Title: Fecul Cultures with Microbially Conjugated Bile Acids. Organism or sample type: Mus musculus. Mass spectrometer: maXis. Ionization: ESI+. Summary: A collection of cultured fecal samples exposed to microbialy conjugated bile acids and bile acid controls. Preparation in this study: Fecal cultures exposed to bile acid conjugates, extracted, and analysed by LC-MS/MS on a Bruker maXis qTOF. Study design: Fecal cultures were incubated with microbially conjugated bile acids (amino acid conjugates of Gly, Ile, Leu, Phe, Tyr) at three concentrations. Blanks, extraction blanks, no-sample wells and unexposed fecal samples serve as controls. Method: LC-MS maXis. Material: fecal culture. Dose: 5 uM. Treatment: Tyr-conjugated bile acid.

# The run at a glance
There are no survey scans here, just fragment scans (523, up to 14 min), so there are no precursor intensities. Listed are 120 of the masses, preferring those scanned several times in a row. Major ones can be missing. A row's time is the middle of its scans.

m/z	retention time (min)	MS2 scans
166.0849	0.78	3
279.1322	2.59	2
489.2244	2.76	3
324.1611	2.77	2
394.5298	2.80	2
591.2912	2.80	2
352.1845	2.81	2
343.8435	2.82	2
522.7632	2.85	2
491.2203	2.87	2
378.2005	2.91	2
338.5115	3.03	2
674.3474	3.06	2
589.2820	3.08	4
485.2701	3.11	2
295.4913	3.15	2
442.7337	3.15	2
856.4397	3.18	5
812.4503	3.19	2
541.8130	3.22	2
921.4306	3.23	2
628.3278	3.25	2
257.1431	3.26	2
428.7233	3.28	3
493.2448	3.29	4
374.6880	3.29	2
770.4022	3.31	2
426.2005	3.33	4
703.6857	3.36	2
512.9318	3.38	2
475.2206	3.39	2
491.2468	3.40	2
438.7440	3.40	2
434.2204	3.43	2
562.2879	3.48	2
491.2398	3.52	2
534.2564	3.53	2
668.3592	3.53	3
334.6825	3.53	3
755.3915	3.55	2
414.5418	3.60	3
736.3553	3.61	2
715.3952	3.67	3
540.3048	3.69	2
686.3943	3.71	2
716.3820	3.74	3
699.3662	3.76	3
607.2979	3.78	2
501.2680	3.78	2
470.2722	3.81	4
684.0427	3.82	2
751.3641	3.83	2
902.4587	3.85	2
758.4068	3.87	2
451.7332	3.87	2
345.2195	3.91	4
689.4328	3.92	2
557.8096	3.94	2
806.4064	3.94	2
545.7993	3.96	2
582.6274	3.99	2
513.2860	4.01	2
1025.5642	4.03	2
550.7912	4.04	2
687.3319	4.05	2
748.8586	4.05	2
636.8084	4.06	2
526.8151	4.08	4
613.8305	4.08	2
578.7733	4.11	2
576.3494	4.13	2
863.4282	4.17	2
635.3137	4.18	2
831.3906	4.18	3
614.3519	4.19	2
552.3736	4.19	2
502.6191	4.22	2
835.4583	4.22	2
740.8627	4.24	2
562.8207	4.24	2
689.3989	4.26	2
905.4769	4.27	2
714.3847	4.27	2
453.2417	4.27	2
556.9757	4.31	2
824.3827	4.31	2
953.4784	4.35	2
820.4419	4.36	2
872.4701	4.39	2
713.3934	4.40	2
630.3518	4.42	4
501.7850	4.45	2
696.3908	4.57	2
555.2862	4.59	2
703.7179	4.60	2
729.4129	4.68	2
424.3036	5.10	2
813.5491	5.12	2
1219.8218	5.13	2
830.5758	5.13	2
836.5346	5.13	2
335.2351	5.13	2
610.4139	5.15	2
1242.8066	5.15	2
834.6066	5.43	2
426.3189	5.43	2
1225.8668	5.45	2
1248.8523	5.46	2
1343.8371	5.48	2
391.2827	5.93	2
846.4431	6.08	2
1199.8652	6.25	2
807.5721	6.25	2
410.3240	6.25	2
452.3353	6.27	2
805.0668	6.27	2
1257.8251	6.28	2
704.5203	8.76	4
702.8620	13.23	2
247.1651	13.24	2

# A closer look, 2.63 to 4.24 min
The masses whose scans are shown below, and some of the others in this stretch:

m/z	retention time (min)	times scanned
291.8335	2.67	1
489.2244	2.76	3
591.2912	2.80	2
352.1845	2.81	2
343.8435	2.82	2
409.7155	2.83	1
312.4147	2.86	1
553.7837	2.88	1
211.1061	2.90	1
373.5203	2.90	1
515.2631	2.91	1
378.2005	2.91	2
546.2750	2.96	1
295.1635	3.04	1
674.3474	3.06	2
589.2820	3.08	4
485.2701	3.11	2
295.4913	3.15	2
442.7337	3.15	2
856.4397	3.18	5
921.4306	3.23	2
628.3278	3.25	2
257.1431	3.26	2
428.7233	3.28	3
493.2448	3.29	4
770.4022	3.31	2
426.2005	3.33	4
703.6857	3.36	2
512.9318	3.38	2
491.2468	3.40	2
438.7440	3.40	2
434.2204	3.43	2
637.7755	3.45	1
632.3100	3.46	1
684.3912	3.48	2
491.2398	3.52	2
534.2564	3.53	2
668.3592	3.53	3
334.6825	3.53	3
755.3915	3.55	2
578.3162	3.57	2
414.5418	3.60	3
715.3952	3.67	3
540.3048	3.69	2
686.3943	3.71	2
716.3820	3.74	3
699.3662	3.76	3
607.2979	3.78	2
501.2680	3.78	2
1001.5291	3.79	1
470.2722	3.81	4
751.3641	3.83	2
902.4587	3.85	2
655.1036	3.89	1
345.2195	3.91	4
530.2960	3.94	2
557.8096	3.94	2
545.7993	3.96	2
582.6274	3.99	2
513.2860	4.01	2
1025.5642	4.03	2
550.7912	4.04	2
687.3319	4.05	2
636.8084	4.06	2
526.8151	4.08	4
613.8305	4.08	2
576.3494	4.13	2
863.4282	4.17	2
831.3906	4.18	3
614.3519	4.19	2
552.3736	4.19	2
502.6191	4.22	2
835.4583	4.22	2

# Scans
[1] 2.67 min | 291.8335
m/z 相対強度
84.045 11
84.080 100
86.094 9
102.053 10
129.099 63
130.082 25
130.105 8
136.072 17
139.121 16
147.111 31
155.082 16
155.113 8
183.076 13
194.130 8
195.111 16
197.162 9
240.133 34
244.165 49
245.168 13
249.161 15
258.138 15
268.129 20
By mass alone: 84.080 C5H10N+. No formula scored well. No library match.

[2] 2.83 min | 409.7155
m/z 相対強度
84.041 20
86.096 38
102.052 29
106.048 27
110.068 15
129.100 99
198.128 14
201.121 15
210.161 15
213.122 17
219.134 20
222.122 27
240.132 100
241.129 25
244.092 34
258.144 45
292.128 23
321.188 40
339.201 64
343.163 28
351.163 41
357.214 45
By mass alone: 106.048 C3H8NO3+, 86.096 C5H12N+. No formula scored well. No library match.

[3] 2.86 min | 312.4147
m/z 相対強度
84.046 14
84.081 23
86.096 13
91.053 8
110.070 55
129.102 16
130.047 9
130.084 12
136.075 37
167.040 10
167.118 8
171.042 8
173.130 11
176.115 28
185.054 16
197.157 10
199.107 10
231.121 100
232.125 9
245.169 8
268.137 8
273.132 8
By mass alone: 91.053 C7H7+, 86.096 C5H12N+, 84.081 C5H10N+. No formula scored well. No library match.

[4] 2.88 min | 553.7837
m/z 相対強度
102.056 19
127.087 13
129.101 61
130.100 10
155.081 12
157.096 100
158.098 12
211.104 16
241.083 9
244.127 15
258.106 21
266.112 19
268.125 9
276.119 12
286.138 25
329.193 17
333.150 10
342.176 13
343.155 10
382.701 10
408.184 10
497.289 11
By mass alone: 129.101 C6H13N2O+. No formula scored well. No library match.

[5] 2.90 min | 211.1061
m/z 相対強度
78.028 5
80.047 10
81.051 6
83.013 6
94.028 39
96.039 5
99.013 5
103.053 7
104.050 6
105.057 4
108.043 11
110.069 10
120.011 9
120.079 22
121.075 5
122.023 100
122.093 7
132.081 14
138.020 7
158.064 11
Likely formula C10H14N2O3 ([M+H]+, ion C10H15N2O3+).

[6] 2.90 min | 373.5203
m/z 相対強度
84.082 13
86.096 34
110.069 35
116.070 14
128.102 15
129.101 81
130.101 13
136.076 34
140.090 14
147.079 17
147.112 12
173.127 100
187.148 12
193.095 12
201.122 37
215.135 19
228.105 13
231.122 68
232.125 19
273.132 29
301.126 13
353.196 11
By mass alone: 116.070 C5H10NO2+, 86.096 C5H12N+. No formula scored well. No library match.

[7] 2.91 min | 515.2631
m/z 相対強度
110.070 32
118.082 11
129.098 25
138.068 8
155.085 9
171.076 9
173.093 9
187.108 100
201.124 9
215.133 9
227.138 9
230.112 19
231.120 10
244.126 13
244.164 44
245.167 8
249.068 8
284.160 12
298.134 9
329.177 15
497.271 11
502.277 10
By mass alone: 155.085 C12H11+, 110.070 C5H8N3+. No formula scored well. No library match.

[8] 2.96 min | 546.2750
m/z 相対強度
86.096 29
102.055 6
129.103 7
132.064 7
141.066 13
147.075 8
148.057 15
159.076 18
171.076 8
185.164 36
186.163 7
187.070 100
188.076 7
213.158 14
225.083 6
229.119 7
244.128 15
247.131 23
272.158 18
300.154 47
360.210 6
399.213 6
Likely formula C23H39N5O10 ([M+H]+, ion C23H40N5O10+).

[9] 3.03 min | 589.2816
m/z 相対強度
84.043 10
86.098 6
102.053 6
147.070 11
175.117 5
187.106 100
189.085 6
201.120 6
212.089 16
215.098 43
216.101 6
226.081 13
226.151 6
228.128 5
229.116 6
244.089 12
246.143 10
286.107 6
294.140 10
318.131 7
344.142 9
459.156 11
Likely formula C24H40N6O11 ([M+H]+, ion C24H41N6O11+).
Possible structures for C24H40N6O11 [M+H]+ (probability): CC(C)CC(NC(=O)C(CC(N)=O)NC(=O)C(CCC(=O)O)NC(=O)C(NC(=O)C(N)CC(=O)O)C(C)C)C(=O)O (in silico): 0.07; CCC(C)C(NC(=O)C(CC(N)=O)NC(=O)C(CCC(=O)O)NC(=O)C(NC(=O)C(N)CC(=O)O)C(C)C)C(=O)O (in silico): 0.04; something else: 0.89

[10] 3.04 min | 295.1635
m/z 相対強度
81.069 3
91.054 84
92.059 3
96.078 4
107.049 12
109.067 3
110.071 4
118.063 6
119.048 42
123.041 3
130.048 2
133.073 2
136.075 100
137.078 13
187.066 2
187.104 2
H-Tyr-Leu-OH, CC(C)CC(NC(=O)C(N)Cc1ccc(O)cc1)C(=O)O or a close isomer (C15H22N2O4, [M+H]+). Likely class: Carboxylic acids and derivatives.
Possible structures for C15H22N2O4 [M+H]+ (probability): H-Tyr-Leu-OH, CC(C)CC(NC(=O)C(N)Cc1ccc(O)cc1)C(=O)O: 0.39; H-Tyr-Ile-OH, CCC(C)C(NC(=O)C(N)Cc1ccc(O)cc1)C(=O)O: 0.09; something else: 0.52

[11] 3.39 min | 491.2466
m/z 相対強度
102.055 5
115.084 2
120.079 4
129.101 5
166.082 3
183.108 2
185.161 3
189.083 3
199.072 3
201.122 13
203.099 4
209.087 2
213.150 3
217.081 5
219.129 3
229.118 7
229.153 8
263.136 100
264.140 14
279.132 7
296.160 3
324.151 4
Likely formula C24H34N4O7 ([M+H]+, ion C24H35N4O7+).
Possible structures for C24H34N4O7 [M+H]+ (probability): CCC(C)C(NC(=O)C(N)CC(=O)O)C(=O)N1CCCC1C(=O)NC(Cc1ccccc1)C(=O)O: 0.20; CC(C)C(NC(=O)C(N)CCC(=O)O)C(=O)N1CCCC1C(=O)NC(Cc1ccccc1)C(=O)O (in silico): 0.08; something else: 0.72

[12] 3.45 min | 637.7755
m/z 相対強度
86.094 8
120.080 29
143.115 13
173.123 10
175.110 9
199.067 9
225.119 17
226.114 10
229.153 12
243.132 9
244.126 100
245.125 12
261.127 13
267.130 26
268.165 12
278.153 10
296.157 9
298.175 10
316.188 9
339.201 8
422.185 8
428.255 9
By mass alone: 120.080 C8H10N+. No formula scored well. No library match.

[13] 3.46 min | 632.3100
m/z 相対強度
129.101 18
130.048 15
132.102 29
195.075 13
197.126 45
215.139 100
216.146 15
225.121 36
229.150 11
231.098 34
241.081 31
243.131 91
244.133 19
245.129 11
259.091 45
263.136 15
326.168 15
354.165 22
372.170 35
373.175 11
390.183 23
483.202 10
Assigned ions: 372.170 C11H26N5O9+, 259.091 C10H15N2O6+, 243.131 C11H19N2O4+, 231.098 C14H15O3+, 225.121 C11H17N2O3+, 197.126 C10H17N2O2+. Likely formula C27H45N5O12 ([M+H]+, ion C27H46N5O12+).

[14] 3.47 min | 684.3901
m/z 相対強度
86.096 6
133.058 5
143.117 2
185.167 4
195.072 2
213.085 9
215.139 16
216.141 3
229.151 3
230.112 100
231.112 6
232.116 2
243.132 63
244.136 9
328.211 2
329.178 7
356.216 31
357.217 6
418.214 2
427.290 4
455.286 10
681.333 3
Fragment formulas: 455.286 C27H39N2O4+, 86.096 C5H12N+. Likely formula C31H53N7O10 ([M+H]+, ion C31H54N7O10+). Likely class: Carboxylic acids and derivatives.

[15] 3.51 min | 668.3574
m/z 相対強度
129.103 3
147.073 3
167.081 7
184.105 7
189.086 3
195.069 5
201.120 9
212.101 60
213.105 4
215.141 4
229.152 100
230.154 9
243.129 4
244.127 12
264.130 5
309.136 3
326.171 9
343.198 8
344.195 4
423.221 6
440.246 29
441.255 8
Likely formula C30H49N7O10 ([M+H]+, ion C30H50N7O10+). Likely class: Peptidomimetics.

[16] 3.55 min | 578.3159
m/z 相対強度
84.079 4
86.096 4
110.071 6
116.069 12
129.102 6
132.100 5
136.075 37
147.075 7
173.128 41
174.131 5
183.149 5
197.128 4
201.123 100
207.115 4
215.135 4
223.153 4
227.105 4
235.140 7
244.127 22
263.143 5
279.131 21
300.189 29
Assigned ions: 300.189 C14H26N3O4+, 201.123 C9H17N2O3+, 173.128 C8H17N2O2+, 136.075 C8H10NO+. Likely formula C28H43N5O8 ([M+H]+, ion C28H44N5O8+).

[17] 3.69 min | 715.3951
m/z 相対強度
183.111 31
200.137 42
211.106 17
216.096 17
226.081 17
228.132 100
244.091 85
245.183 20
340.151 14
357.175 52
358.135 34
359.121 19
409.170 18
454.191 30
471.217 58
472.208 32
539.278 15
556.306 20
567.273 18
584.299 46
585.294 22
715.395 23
Peaks explained: 472.208 C18H30N7O8+, 228.132 C10H18N3O3+, 200.137 C9H18N3O2+, 183.111 C9H15N2O2+. Likely formula C31H54N8O11 ([M+H]+, ion C31H55N8O11+).

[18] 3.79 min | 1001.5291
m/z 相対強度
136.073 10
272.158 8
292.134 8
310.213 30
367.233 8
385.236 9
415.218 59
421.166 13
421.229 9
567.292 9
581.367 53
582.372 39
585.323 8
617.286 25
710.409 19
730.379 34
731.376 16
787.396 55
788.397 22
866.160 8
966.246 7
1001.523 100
Tentatively CC(C)CC(NC(=O)C(NC(=O)C1CCCN1C(=O)C(CCC(=O)O)NC(=O)C(CCC(N)=O)NC(=O)C(N)Cc1ccc(O)cc1)C(C)C)C(=O)NCC(=O)N1CCCC1C(=O)NC(C(=O)O)C(C)C or a related isomer (C47H72N10O14, [M+H]+). This scan alone may not settle the call.
Possible structures for C47H72N10O14 [M+H]+ (probability): CC(C)CC(NC(=O)C(NC(=O)C1CCCN1C(=O)C(CCC(=O)O)NC(=O)C(CCC(N)=O)NC(=O)C(N)Cc1ccc(O)cc1)C(C)C)C(=O)NCC(=O)N1CCCC1C(=O)NC(C(=O)O)C(C)C: 0.31; something else: 0.69

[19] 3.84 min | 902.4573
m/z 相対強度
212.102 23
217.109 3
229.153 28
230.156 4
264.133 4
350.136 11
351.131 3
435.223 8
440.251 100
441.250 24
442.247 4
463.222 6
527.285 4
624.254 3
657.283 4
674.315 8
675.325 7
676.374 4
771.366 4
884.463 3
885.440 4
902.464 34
Likely formula C42H63N9O13 ([M+H]+, ion C42H64N9O13+). Likely class: Peptidomimetics.
Possible structures for C42H63N9O13 [M+H]+ (probability): CCC(C)C(NC(=O)C1CCCN1C(=O)C(CC(N)=O)NC(=O)C1CCCN1C(=O)C(NC(=O)C(CC(=O)O)NC(=O)C(CO)NC(=O)C(N)Cc1ccccc1)C(C)CC)C(=O)O: 0.27; something else: 0.73

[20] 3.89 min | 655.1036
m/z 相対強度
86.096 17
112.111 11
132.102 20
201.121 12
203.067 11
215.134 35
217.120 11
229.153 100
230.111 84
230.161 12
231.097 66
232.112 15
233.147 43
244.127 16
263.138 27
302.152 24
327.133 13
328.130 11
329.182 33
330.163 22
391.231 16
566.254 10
By mass alone: 112.111 C7H14N+, 86.096 C5H12N+. No formula scored well. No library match.

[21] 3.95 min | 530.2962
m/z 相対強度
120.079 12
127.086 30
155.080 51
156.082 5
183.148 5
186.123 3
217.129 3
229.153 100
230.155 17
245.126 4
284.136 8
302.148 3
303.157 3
Assigned product ions: 284.136 C16H18N3O2+, 229.153 C11H21N2O3+, 183.148 C10H19N2O+, 155.080 C7H11N2O2+, 127.086 C6H11N2O+, 120.079 C8H10N+. Likely formula C27H39N5O6 ([M+H]+, ion C27H40N5O6+). Likely class: Polypeptides.
Possible structures for C27H39N5O6 [M+H]+ (probability): CCC(C)C(NC(=O)C1CCCN1C(=O)C(Cc1ccccc1)NC(=O)C1CCCN1C(=O)CN)C(=O)O: 0.49; CC(C)CC(NC(=O)C1CCCN1C(=O)C(Cc1ccccc1)NC(=O)C1CCCN1C(=O)CN)C(=O)O: 0.21; something else: 0.30

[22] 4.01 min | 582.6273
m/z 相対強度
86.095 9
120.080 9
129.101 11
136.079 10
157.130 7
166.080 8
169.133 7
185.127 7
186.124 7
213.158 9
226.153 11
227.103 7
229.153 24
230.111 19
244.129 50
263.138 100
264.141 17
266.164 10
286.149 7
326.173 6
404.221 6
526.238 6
By mass alone: 169.133 C9H17N2O+, 120.080 C8H10N+, 86.095 C5H12N+. No formula scored well. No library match.

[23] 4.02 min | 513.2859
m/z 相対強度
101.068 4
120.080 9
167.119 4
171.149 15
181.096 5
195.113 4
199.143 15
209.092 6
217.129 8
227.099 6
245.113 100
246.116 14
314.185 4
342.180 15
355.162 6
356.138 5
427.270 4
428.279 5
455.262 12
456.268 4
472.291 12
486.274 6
By mass alone: 171.149 C9H19N2O+, 120.080 C8H10N+. No formula scored well. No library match.

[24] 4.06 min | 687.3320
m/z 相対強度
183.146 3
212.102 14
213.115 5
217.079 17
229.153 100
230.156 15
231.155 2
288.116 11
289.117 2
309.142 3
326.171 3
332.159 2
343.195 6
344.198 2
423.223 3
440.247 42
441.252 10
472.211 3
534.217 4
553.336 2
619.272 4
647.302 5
Assigned product ions: 647.302 C34H38F3N8O2+, 217.079 C14H11F2+, 213.115 C6H15F2N4O2+, 212.102 C7H11FN7+. Ion C37H42F3N8O2+; neutral C37H41F3N8O2, RDBE 20; structure open.

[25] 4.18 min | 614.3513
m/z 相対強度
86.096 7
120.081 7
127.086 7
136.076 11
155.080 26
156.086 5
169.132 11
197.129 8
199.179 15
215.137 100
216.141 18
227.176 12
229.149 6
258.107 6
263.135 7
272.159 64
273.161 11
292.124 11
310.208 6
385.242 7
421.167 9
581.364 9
By mass alone: 127.086 C6H11N2O+, 120.081 C8H10N+, 86.096 C5H12N+. No formula scored well. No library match.

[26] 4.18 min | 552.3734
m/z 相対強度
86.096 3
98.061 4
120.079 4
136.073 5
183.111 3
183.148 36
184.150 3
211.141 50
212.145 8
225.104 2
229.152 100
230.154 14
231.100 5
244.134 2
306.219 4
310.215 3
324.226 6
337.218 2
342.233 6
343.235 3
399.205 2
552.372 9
Peaks explained: 229.152 C11H21N2O3+, 211.141 C11H19N2O2+. Likely formula C28H49N5O6 ([M+H]+, ion C28H50N5O6+).
Possible structures for C28H49N5O6 [M+H]+ (probability): CC(C)CC(N)C(=O)N1CCCC1C(=O)NC(CC(C)C)C(=O)N1CCCC1C(=O)NC(CC(C)C)C(=O)O: 0.33; CCC(C)C(N)C(=O)N1CCCC1C(=O)NC(C(=O)N1CCCC1C(=O)NC(C(=O)O)C(C)CC)C(C)CC (in silico): 0.10; something else: 0.57

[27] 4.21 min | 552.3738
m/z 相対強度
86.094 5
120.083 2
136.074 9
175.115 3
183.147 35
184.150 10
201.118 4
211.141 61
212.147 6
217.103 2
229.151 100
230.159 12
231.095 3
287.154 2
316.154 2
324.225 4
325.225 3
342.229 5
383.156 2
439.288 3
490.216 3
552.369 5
Likely formula C28H49N5O6 ([M+H]+, ion C28H50N5O6+).
Possible structures for C28H49N5O6 [M+H]+ (probability): CC(C)CC(N)C(=O)N1CCCC1C(=O)NC(CC(C)C)C(=O)N1CCCC1C(=O)NC(CC(C)C)C(=O)O: 0.33; CCC(C)C(N)C(=O)N1CCCC1C(=O)NC(C(=O)N1CCCC1C(=O)NC(C(=O)O)C(C)CC)C(C)CC (in silico): 0.10; something else: 0.57

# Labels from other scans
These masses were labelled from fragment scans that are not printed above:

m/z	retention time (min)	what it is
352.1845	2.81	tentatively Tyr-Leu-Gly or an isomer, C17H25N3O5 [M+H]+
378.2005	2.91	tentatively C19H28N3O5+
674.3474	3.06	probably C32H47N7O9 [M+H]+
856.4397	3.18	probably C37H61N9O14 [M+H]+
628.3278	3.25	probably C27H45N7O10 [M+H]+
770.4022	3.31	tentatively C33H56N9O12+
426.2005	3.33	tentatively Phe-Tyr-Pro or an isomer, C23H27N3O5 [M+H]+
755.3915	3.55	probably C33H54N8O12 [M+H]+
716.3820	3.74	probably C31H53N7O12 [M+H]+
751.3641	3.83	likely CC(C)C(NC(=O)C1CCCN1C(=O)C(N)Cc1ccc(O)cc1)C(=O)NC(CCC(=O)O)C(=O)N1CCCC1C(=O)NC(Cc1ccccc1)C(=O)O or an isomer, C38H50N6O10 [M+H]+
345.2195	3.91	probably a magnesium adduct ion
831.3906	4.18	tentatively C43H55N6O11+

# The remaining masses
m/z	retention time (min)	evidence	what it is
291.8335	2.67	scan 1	unknown
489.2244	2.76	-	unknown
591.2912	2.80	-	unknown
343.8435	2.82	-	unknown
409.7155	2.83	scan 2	unknown
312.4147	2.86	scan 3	unknown
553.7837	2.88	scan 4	unknown
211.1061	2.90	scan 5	probably C10H14N2O3 [M+H]+
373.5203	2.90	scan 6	unknown
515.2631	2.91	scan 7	unknown
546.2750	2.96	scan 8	probably C23H39N5O10 [M+H]+
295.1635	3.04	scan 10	H-Tyr-Leu-OH or an isomer, C15H22N2O4 [M+H]+
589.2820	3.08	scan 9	probably C24H40N6O11 [M+H]+
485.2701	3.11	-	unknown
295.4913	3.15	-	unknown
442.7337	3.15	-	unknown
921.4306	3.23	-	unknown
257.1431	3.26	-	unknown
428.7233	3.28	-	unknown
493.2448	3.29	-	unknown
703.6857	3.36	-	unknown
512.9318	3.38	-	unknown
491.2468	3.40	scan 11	probably C24H34N4O7 [M+H]+
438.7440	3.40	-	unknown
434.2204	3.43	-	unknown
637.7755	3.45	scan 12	unknown
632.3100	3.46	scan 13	probably C27H45N5O12 [M+H]+
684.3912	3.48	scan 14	probably C31H53N7O10 [M+H]+
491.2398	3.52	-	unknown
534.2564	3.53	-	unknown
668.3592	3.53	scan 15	probably C30H49N7O10 [M+H]+
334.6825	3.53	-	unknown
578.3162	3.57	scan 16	probably C28H43N5O8 [M+H]+
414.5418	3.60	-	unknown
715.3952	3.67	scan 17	probably C31H54N8O11 [M+H]+
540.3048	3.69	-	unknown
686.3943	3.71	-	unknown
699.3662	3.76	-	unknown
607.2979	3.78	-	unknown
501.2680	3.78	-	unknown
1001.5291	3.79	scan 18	tentatively CC(C)CC(NC(=O)C(NC(=O)C1CCCN1C(=O)C(CCC(=O)O)NC(=O)C(CCC(N)=O)NC(=O)C(N)Cc1ccc(O)cc1)C(C)C)C(=O)NCC(=O)N1CCCC1C(=O)NC(C(=O)O)C(C)C or an isomer, C47H72N10O14 [M+H]+
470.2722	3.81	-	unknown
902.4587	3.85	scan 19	probably C42H63N9O13 [M+H]+
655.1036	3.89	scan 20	unknown
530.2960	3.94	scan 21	probably C27H39N5O6 [M+H]+
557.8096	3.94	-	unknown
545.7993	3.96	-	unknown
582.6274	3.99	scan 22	unknown
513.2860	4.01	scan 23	unknown
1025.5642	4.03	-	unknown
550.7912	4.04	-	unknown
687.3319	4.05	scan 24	C37H42F3N8O2+
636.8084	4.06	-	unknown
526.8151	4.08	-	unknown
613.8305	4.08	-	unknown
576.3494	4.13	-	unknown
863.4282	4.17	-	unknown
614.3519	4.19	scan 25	unknown
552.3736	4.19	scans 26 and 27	probably C28H49N5O6 [M+H]+
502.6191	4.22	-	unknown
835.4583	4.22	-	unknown